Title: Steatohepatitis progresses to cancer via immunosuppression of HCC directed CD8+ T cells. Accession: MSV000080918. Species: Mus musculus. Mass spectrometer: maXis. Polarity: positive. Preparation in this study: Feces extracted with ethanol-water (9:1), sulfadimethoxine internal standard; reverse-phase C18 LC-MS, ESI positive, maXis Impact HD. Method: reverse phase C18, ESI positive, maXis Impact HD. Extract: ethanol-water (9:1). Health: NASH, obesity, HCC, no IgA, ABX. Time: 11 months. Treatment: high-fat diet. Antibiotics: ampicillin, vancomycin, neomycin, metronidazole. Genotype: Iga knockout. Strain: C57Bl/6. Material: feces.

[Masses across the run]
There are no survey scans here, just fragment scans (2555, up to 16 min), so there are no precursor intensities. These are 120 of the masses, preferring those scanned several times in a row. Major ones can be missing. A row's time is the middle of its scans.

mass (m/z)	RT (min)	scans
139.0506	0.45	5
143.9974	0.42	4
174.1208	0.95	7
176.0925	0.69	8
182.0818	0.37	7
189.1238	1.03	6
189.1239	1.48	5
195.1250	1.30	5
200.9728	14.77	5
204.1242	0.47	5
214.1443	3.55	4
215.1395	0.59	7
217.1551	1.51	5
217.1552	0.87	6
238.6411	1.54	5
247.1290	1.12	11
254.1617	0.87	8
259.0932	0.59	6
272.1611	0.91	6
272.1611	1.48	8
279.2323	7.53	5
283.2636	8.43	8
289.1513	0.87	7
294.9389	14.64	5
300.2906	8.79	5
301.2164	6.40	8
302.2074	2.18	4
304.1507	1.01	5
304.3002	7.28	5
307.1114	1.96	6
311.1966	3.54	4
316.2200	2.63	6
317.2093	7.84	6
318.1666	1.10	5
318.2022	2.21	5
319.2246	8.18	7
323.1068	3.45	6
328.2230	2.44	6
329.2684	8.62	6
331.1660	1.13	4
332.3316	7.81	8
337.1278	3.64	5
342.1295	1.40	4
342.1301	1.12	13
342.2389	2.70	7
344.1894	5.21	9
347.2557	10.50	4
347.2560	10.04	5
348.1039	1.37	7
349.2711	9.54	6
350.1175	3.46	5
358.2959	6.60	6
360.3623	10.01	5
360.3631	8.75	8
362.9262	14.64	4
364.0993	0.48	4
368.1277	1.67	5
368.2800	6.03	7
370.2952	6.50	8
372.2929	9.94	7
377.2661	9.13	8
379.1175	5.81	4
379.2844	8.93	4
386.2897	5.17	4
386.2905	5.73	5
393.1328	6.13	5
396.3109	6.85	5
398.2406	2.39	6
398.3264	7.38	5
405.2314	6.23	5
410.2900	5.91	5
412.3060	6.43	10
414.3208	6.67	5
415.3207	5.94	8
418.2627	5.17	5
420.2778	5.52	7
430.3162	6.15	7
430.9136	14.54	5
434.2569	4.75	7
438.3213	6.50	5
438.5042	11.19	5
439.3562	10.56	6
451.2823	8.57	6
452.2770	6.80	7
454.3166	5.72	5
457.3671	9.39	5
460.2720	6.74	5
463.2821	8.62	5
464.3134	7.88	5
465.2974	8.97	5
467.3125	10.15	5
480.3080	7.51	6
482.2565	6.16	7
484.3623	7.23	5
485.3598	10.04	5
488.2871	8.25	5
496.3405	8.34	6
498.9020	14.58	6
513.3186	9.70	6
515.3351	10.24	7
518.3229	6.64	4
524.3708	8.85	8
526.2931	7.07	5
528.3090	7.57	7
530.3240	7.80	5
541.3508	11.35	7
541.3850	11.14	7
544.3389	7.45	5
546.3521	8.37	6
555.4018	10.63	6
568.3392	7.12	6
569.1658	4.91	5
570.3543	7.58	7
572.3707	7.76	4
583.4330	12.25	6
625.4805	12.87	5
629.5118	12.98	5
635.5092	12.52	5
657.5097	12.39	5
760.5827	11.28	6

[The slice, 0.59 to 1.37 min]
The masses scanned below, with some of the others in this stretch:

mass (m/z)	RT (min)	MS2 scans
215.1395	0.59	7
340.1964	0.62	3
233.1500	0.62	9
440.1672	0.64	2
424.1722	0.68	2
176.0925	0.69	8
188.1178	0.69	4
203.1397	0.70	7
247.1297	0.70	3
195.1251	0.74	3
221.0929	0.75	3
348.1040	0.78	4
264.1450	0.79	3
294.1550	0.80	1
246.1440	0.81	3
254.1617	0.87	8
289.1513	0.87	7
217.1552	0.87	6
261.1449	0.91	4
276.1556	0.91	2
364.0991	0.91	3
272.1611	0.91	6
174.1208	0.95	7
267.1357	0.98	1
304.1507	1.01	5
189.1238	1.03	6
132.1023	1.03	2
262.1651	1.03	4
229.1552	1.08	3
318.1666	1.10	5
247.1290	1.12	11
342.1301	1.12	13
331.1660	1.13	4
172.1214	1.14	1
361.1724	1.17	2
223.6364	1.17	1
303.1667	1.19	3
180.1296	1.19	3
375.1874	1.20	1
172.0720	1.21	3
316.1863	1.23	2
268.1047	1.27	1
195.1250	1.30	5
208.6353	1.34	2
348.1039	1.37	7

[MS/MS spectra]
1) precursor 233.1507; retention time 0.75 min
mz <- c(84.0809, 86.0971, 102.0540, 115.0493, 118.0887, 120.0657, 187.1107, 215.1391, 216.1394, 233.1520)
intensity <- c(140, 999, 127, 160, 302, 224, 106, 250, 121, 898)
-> Ion formula probably C10H21N2O4+. Likely class: Carboxylic acids and derivatives.
Fragment ions: 84.0809: C5H10N+; 86.0971: C5H12N+; 102.0540: C4H8NO2+; 115.0493: C4H7N2O2+; 120.0657: C4H10NO3+; 215.1391: C10H19N2O3+; 233.1520: precursor

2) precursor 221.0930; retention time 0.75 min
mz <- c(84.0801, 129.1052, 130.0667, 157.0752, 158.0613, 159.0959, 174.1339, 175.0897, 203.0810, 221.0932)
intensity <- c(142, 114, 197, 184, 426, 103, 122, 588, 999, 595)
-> Ion formula probably C11H13N2O3+.
Fragment ions: 84.0801: C5H10N+; 130.0667: C9H8N+; 157.0752: C10H9N2+; 158.0613: C10H8NO+; 203.0810: C11H11N2O2+; 221.0932: precursor

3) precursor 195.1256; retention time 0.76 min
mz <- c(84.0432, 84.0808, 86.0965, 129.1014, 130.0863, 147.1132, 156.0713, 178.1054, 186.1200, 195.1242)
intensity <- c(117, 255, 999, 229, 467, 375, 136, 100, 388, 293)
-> Small ions: 86.0965 C5H12N+, 84.0808 C5H10N+. No formula scored well. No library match.

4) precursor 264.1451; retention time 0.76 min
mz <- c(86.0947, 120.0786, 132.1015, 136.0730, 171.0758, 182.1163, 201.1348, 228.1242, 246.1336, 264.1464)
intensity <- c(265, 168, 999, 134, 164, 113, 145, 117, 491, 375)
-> Ion formula probably C11H22NO6+. This scan alone may not settle the call.
Fragment ions: 132.1015: C6H14NO2+; 182.1163: C10H16NO2+; 228.1242: C11H18NO4+; 246.1336: C11H20NO5+; 264.1464: precursor

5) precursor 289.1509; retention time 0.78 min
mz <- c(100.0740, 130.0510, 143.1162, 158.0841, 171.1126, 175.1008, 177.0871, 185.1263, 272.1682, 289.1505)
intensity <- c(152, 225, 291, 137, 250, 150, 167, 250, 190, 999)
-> C11H21N4O5+; most likely C11H20N4O5 as [M+H]+. No structure assigned. Likely class: Carboxylic acids and derivatives. This scan alone may not settle the call.
Fragment ions: 130.0510: C5H8NO3+; 171.1126: C8H15N2O2+; 177.0871: C6H13N2O4+; 289.1505: precursor

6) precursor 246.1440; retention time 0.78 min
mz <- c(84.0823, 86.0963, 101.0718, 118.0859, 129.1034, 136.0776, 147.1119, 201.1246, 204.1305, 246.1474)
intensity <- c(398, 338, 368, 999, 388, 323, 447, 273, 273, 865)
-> Ion formula probably C10H20N3O4+. Likely class: Carboxylic acids and derivatives.
Fragment ions: 84.0823: C5H10N+; 86.0963: C5H12N+; 101.0718: C4H9N2O+; 118.0859: C5H12NO2+; 129.1034: C6H13N2O+; 147.1119: C6H15N2O2+; 201.1246: C9H17N2O3+; 246.1474: precursor
Chance of each structure for C10H19N3O4 [M+H]+: Gly-Ala-Val, CC(NC(=O)CN)C(=O)NC(C(=O)O)C(C)C: 15%; Ala-Gly-Val, CC(N)C(=O)NCC(=O)NC(C(=O)O)C(C)C: 5%; none of these: 80%

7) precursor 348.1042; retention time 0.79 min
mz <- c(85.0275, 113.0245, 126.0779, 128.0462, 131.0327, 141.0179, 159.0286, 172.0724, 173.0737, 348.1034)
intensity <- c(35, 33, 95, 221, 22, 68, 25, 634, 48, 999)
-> Tentatively Cc1ncc([N+](=O)[O-])n1CCOC1OC(C(=O)O)C(O)C(O)C1O or a related isomer (C12H17N3O9, [M+H]+). Likely class: Organooxygen compounds.
Fragment ions: 85.0275: C4H5O2+; 113.0245: C5H5O3+; 128.0462: C4H6N3O2+; 141.0179: C6H5O4+; 159.0286: C6H7O5+; 172.0724: C6H10N3O3+; 348.1034: precursor
Chance of each structure for C12H17N3O9 [M+H]+: Cc1ncc([N+](=O)[O-])n1CCOC1OC(C(=O)O)C(O)C(O)C1O: 44%; none of these: 56%

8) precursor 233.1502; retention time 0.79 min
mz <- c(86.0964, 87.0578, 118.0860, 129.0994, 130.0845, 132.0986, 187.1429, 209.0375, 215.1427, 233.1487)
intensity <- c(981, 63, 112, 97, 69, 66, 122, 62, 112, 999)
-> C10H21N2O4+; most likely C10H20N2O4 as [M+H]+. No structure assigned. Likely class: Carboxylic acids and derivatives.
Fragment ions: 86.0964: C5H12N+; 118.0860: C5H12NO2+; 187.1429: C9H19N2O2+; 233.1487: precursor

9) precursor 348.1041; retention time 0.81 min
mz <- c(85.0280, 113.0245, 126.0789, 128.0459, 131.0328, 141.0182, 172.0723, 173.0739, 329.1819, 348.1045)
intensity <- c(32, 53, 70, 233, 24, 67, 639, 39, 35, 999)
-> Tentatively Cc1ncc([N+](=O)[O-])n1CCOC1OC(C(=O)O)C(O)C(O)C1O or a related isomer (C12H17N3O9, [M+H]+). Likely class: Organooxygen compounds.
Fragment ions: 85.0280: C4H5O2+; 113.0245: C5H5O3+; 128.0459: C4H6N3O2+; 141.0182: C6H5O4+; 172.0723: C6H10N3O3+; 348.1045: precursor
Chance of each structure for C12H17N3O9 [M+H]+: Cc1ncc([N+](=O)[O-])n1CCOC1OC(C(=O)O)C(O)C(O)C1O: 44%; none of these: 56%

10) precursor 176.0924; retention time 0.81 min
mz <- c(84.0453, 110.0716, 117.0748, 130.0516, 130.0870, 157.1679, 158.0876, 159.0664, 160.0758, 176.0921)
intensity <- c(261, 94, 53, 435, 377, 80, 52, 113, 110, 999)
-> C7H14NO4+; most likely C7H13NO4 as [M+H]+. No structure assigned.

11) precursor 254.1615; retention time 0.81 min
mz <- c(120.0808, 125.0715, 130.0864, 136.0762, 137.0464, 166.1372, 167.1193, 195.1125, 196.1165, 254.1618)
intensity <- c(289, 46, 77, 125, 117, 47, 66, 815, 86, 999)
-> Tentatively Verpacamide A, NC(N)=NCCCC1NC(=O)C2CCCN2C1=O or a related isomer (C11H19N5O2, [M+H]+). This scan alone may not settle the call.
Fragment ions: 120.0808: C8H10N+; 125.0715: C6H9N2O+; 130.0864: C6H12NO2+; 136.0762: C8H10NO+; 137.0464: C5H5N4O+; 167.1193: C9H15N2O+; 195.1125: C10H15N2O2+; 254.1618: precursor

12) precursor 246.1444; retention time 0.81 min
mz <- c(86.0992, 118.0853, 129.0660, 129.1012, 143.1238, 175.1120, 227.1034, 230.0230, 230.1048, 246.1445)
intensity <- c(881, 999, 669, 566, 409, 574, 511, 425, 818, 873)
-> Ion formula C10H20N3O4+; adduct and structure open. This scan alone may not settle the call.

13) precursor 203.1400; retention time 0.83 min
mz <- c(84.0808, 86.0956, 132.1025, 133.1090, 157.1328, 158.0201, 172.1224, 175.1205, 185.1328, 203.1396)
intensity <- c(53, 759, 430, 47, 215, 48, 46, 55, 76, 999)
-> C9H19N2O3+; most likely C9H18N2O3 as [M+H]+. No structure assigned. Likely class: Carboxylic acids and derivatives.
Fragment ions: 84.0808: C5H10N+; 86.0956: C5H12N+; 132.1025: C6H14NO2+; 157.1328: C8H17N2O+; 203.1396: precursor
Chance of each structure for C9H18N2O3 [M+H]+: Ala-Ile, CCC(C)C(NC(=O)C(C)N)C(=O)O: 18%; Ala-Leu, CC(C)CC(NC(=O)C(C)N)C(=O)O: 11%; H-Beta-Ala-Leu-OH, CC(C)CC(NC(=O)CCN)C(=O)O: 6%; none of these: 65%

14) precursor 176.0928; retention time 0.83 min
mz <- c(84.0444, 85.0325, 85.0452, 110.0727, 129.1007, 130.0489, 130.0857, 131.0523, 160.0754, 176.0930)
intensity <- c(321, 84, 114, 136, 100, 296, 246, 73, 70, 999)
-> C7H14NO4+; most likely C7H13NO4 as [M+H]+. No structure assigned.

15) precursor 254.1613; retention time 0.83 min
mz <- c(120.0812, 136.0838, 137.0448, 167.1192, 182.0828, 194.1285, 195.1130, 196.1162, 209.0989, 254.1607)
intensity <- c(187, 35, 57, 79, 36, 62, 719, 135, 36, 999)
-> Tentatively Verpacamide A, NC(N)=NCCCC1NC(=O)C2CCCN2C1=O or a related isomer (C11H19N5O2, [M+H]+). Likely class: Carboxylic acids and derivatives. This scan alone may not settle the call.
Fragment ions: 120.0812: C8H10N+; 137.0448: C5H5N4O+; 167.1192: C9H15N2O+; 194.1285: C10H16N3O+; 195.1130: C10H15N2O2+; 254.1607: precursor

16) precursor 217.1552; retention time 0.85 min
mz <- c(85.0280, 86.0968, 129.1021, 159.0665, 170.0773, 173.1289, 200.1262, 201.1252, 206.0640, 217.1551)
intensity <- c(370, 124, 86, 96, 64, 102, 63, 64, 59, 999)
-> Ion formula probably C10H21N2O3+.
Fragment ions: 85.0280: C4H5O2+; 86.0968: C5H12N+; 129.1021: C6H13N2O+; 173.1289: C8H17N2O2+; 201.1252: C9H17N2O3+; 217.1551: precursor

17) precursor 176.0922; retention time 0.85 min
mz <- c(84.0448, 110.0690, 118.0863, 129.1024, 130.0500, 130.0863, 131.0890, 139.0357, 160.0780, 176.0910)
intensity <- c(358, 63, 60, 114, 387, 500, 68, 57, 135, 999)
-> C7H14NO4+; most likely C7H13NO4 as [M+H]+. No structure assigned. Likely class: Carboxylic acids and derivatives. This scan alone may not settle the call.
Fragment ions: 84.0448: C4H6NO+; 118.0863: C5H12NO2+; 130.0500: C5H8NO3+; 130.0863: C6H12NO2+; 176.0910: precursor
Chance of each structure for C7H13NO4 [M+H]+: Poly(gamma-ethyl L-glutamate), CCOC(=O)CCC(N)C(=O)O: 30%; dimethyl 2-aminopentanedioate, COC(=O)CCC(N)C(=O)OC: 6%; none of these: 64%

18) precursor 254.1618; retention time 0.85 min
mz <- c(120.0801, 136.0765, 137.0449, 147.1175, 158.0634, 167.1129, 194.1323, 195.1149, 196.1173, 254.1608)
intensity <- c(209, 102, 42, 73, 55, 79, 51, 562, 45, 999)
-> Ion formula C11H20N5O2+; adduct and structure open. This scan alone may not settle the call.

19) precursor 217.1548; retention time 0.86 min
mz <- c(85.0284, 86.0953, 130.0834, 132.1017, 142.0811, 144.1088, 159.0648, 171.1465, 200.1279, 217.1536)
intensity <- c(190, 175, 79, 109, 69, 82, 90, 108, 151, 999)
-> C10H21N2O3+; most likely C10H20N2O3 as [M+H]+. No structure assigned.

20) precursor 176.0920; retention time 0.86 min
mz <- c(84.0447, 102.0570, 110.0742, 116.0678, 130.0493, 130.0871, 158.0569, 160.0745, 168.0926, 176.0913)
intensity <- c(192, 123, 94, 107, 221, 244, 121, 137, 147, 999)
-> C7H14NO4+; most likely C7H13NO4 as [M+H]+. No structure assigned.

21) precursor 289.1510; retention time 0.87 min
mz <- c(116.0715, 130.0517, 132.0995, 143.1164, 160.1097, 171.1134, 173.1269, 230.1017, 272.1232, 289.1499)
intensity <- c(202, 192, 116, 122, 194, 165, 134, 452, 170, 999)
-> C11H21N4O5+; most likely C11H20N4O5 as [M+H]+. No structure assigned. Likely class: Carboxylic acids and derivatives. This scan alone may not settle the call.
Fragment ions: 116.0715: C5H10NO2+; 171.1134: C8H15N2O2+; 230.1017: C10H16NO5+; 272.1232: C11H18N3O5+; 289.1499: precursor

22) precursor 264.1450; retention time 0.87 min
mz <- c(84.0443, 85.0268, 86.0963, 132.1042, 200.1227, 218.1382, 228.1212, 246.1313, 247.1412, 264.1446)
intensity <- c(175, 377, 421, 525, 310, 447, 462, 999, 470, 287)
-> Ion formula probably C11H22NO6+.

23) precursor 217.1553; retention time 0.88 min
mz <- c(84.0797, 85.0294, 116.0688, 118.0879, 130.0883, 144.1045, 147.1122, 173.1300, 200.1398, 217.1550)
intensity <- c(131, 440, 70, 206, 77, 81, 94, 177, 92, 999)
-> Ion formula probably C10H21N2O3+.
Fragment ions: 84.0797: C5H10N+; 85.0294: C4H5O2+; 147.1122: C6H15N2O2+; 173.1300: C8H17N2O2+; 217.1550: precursor

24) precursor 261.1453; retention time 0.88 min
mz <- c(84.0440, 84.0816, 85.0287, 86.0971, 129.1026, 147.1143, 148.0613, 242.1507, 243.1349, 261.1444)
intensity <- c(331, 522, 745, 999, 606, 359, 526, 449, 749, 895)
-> C11H21N2O5+; most likely C11H20N2O5 as [M+H]+. No structure assigned. Likely class: Carboxylic acids and derivatives.
Fragment ions: 84.0440: C4H6NO+; 84.0816: C5H10N+; 85.0287: C4H5O2+; 86.0971: C5H12N+; 129.1026: C6H13N2O+; 147.1143: C6H15N2O2+; 148.0613: C5H10NO4+; 243.1349: C11H19N2O4+; 261.1444: precursor

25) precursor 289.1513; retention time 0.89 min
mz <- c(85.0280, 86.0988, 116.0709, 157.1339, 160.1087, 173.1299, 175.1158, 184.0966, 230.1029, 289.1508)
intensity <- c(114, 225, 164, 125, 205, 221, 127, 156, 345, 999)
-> C11H21N4O5+; most likely C11H20N4O5 as [M+H]+. No structure assigned. This scan alone may not settle the call.
Fragment ions: 85.0280: C4H5O2+; 116.0709: C5H10NO2+; 157.1339: C8H17N2O+; 160.1087: C6H14N3O2+; 173.1299: C8H17N2O2+; 184.0966: C9H14NO3+; 230.1029: C10H16NO5+; 289.1508: precursor

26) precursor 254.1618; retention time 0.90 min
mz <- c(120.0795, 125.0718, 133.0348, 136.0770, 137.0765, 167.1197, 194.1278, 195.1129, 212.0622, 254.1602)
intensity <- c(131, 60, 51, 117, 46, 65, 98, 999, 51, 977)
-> Tentatively Verpacamide A, NC(N)=NCCCC1NC(=O)C2CCCN2C1=O or a related isomer (C11H19N5O2, [M+H]+). Likely class: Carboxylic acids and derivatives. This scan alone may not settle the call.
Fragment ions: 120.0795: C8H10N+; 125.0718: C6H9N2O+; 136.0770: C8H10NO+; 194.1278: C10H16N3O+; 195.1129: C10H15N2O2+; 254.1602: precursor

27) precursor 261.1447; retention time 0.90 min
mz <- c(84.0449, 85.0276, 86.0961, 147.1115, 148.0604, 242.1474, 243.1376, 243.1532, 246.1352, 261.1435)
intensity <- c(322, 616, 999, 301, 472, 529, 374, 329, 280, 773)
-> Ion formula probably C11H21N2O5+. Likely class: Carboxylic acids and derivatives.
Fragment ions: 84.0449: C4H6NO+; 85.0276: C4H5O2+; 86.0961: C5H12N+; 148.0604: C5H10NO4+; 261.1435: precursor

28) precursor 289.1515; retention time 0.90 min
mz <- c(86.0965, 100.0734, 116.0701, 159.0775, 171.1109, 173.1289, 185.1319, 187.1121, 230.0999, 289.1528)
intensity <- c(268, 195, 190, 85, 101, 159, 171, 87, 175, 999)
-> C11H21N4O5+; most likely C11H20N4O5 as [M+H]+. No structure assigned. This scan alone may not settle the call.
Fragment ions: 86.0965: C5H12N+; 116.0701: C5H10NO2+; 159.0775: C6H11N2O3+; 173.1289: C8H17N2O2+; 289.1528: precursor

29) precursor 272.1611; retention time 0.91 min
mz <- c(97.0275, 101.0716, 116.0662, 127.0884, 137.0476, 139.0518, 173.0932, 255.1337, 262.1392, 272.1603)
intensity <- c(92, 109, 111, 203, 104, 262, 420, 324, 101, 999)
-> Ion formula probably C12H22N3O4+. This scan alone may not settle the call.
Fragment ions: 97.0275: C5H5O2+; 101.0716: C4H9N2O+; 139.0518: C6H7N2O2+; 173.0932: C7H13N2O3+; 255.1337: C12H19N2O4+; 272.1603: precursor

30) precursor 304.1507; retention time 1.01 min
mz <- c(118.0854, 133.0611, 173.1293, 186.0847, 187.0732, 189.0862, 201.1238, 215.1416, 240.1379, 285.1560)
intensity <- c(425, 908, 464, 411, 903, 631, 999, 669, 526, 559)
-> Ion formula probably C12H22N3O6+.
Fragment ions: 118.0854: C5H12NO2+; 133.0611: C4H9N2O3+; 173.1293: C8H17N2O2+; 187.0732: C7H11N2O4+; 189.0862: C7H13N2O4+; 201.1238: C9H17N2O3+

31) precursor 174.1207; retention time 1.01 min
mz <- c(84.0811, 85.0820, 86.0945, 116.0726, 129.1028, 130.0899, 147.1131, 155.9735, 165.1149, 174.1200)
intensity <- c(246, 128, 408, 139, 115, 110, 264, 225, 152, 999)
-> No formula scored well. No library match.

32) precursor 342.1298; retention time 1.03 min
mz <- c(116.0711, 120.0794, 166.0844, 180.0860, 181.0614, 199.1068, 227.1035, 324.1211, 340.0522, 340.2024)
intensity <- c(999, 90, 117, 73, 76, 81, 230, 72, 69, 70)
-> Ion formula probably C14H20N3O7+.
Fragment ions: 116.0711: C5H10NO2+; 180.0860: C6H14NO5+; 181.0614: C8H9N2O3+; 199.1068: C9H15N2O3+; 227.1035: C10H15N2O4+; 324.1211: C14H18N3O6+

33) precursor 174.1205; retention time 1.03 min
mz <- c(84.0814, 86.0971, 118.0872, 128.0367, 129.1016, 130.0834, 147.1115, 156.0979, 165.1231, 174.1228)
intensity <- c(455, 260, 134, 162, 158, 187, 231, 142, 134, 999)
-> No formula scored well. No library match.

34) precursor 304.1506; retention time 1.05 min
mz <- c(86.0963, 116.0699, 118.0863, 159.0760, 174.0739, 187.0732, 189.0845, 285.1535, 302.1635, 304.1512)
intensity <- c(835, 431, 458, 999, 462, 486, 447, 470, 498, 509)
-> Ion formula probably C12H22N3O6+.
Fragment ions: 86.0963: C5H12N+; 116.0699: C5H10NO2+; 118.0863: C5H12NO2+; 159.0760: C6H11N2O3+; 187.0732: C7H11N2O4+; 304.1512: precursor
Chance of each structure for C12H21N3O6 [M+H]+: Glu-Gly-Val, CC(C)C(NC(=O)CNC(=O)C(N)CCC(=O)O)C(=O)O: 13%; CCCC(NC(=O)CNC(=O)C(NC=O)C(C)O)C(=O)O (in silico): 3%; none of these: 84%

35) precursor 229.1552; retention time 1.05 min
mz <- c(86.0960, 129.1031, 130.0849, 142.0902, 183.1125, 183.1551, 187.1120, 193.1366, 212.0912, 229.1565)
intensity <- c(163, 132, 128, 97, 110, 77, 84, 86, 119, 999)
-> Ion formula probably C11H21N2O3+. This scan alone may not settle the call.

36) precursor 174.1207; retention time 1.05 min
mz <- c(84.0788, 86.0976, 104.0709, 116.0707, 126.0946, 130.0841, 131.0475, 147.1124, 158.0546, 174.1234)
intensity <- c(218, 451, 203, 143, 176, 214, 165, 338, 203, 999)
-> No formula scored well. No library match.

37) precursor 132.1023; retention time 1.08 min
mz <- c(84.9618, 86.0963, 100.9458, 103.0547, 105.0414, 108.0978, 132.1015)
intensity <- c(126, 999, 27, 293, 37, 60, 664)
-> Tentatively Leucine, CC(C)CC(N)C(=O)O or a related isomer (C6H13NO2, [M+H]+). Likely class: Carboxylic acids and derivatives.
Fragment ions: 86.0963: C5H12N+; 132.1015: precursor
Chance of each structure for C6H13NO2 [M+H]+: Leucine, CC(C)CC(N)C(=O)O: 30%; Isoleucine, CCC(C)C(N)C(=O)O: 5%; none of these: 65%

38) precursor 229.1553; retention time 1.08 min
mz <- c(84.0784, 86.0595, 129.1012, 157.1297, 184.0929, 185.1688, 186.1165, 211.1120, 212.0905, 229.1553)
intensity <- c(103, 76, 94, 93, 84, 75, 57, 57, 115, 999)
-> Ion formula probably C11H21N2O3+. This scan alone may not settle the call.

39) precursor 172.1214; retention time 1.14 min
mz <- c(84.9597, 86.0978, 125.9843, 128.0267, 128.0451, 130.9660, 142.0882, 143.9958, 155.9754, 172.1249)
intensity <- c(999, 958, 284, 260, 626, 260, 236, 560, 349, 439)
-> No formula scored well. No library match.

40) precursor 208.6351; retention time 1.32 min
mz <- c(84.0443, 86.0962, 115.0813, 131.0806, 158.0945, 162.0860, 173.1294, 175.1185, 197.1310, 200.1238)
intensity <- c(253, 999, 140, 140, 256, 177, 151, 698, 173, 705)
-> No formula scored well. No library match.

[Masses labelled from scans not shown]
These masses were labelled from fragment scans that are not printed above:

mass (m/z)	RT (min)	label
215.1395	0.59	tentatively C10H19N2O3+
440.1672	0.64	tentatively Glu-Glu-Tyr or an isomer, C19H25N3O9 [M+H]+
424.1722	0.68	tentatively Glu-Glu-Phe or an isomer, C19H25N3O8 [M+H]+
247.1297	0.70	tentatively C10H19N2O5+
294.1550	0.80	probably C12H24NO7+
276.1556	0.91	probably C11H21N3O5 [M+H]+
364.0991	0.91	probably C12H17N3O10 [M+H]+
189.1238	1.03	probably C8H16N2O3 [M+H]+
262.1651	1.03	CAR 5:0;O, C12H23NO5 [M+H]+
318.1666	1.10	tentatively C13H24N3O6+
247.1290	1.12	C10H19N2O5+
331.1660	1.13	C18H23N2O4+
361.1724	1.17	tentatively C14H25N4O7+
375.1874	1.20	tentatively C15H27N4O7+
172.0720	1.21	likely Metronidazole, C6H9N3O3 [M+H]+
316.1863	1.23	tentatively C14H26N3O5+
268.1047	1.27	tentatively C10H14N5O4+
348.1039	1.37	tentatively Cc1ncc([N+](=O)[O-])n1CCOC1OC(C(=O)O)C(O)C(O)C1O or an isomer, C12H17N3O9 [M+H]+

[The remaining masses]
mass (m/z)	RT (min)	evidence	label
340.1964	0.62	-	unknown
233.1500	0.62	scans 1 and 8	probably C10H20N2O4 [M+H]+
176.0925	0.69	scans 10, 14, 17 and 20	probably C7H13NO4 [M+H]+
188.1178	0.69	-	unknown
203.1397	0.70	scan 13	probably C9H18N2O3 [M+H]+
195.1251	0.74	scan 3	unknown
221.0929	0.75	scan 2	tentatively C11H13N2O3+
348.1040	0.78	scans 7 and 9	tentatively Cc1ncc([N+](=O)[O-])n1CCOC1OC(C(=O)O)C(O)C(O)C1O or an isomer, C12H17N3O9 [M+H]+
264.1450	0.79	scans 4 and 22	tentatively C11H22NO6+
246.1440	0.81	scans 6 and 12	tentatively C10H20N3O4+
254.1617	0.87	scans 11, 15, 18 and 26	tentatively Verpacamide A or an isomer, C11H19N5O2 [M+H]+
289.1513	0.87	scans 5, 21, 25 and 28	probably C11H20N4O5 [M+H]+
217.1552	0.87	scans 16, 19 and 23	probably C10H20N2O3 [M+H]+
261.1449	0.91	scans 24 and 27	probably C11H20N2O5 [M+H]+
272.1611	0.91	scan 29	tentatively C12H22N3O4+
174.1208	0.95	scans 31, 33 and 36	unknown
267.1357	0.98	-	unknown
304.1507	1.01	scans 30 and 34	tentatively C12H22N3O6+
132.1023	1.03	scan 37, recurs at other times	tentatively Leucine or an isomer, C6H13NO2 [M+H]+ (perhaps background, or a peak's tail)
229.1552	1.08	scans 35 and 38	tentatively C11H21N2O3+
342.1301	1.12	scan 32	tentatively C14H20N3O7+
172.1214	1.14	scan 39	unknown
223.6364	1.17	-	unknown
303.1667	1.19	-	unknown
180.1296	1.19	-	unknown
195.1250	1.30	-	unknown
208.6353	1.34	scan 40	unknown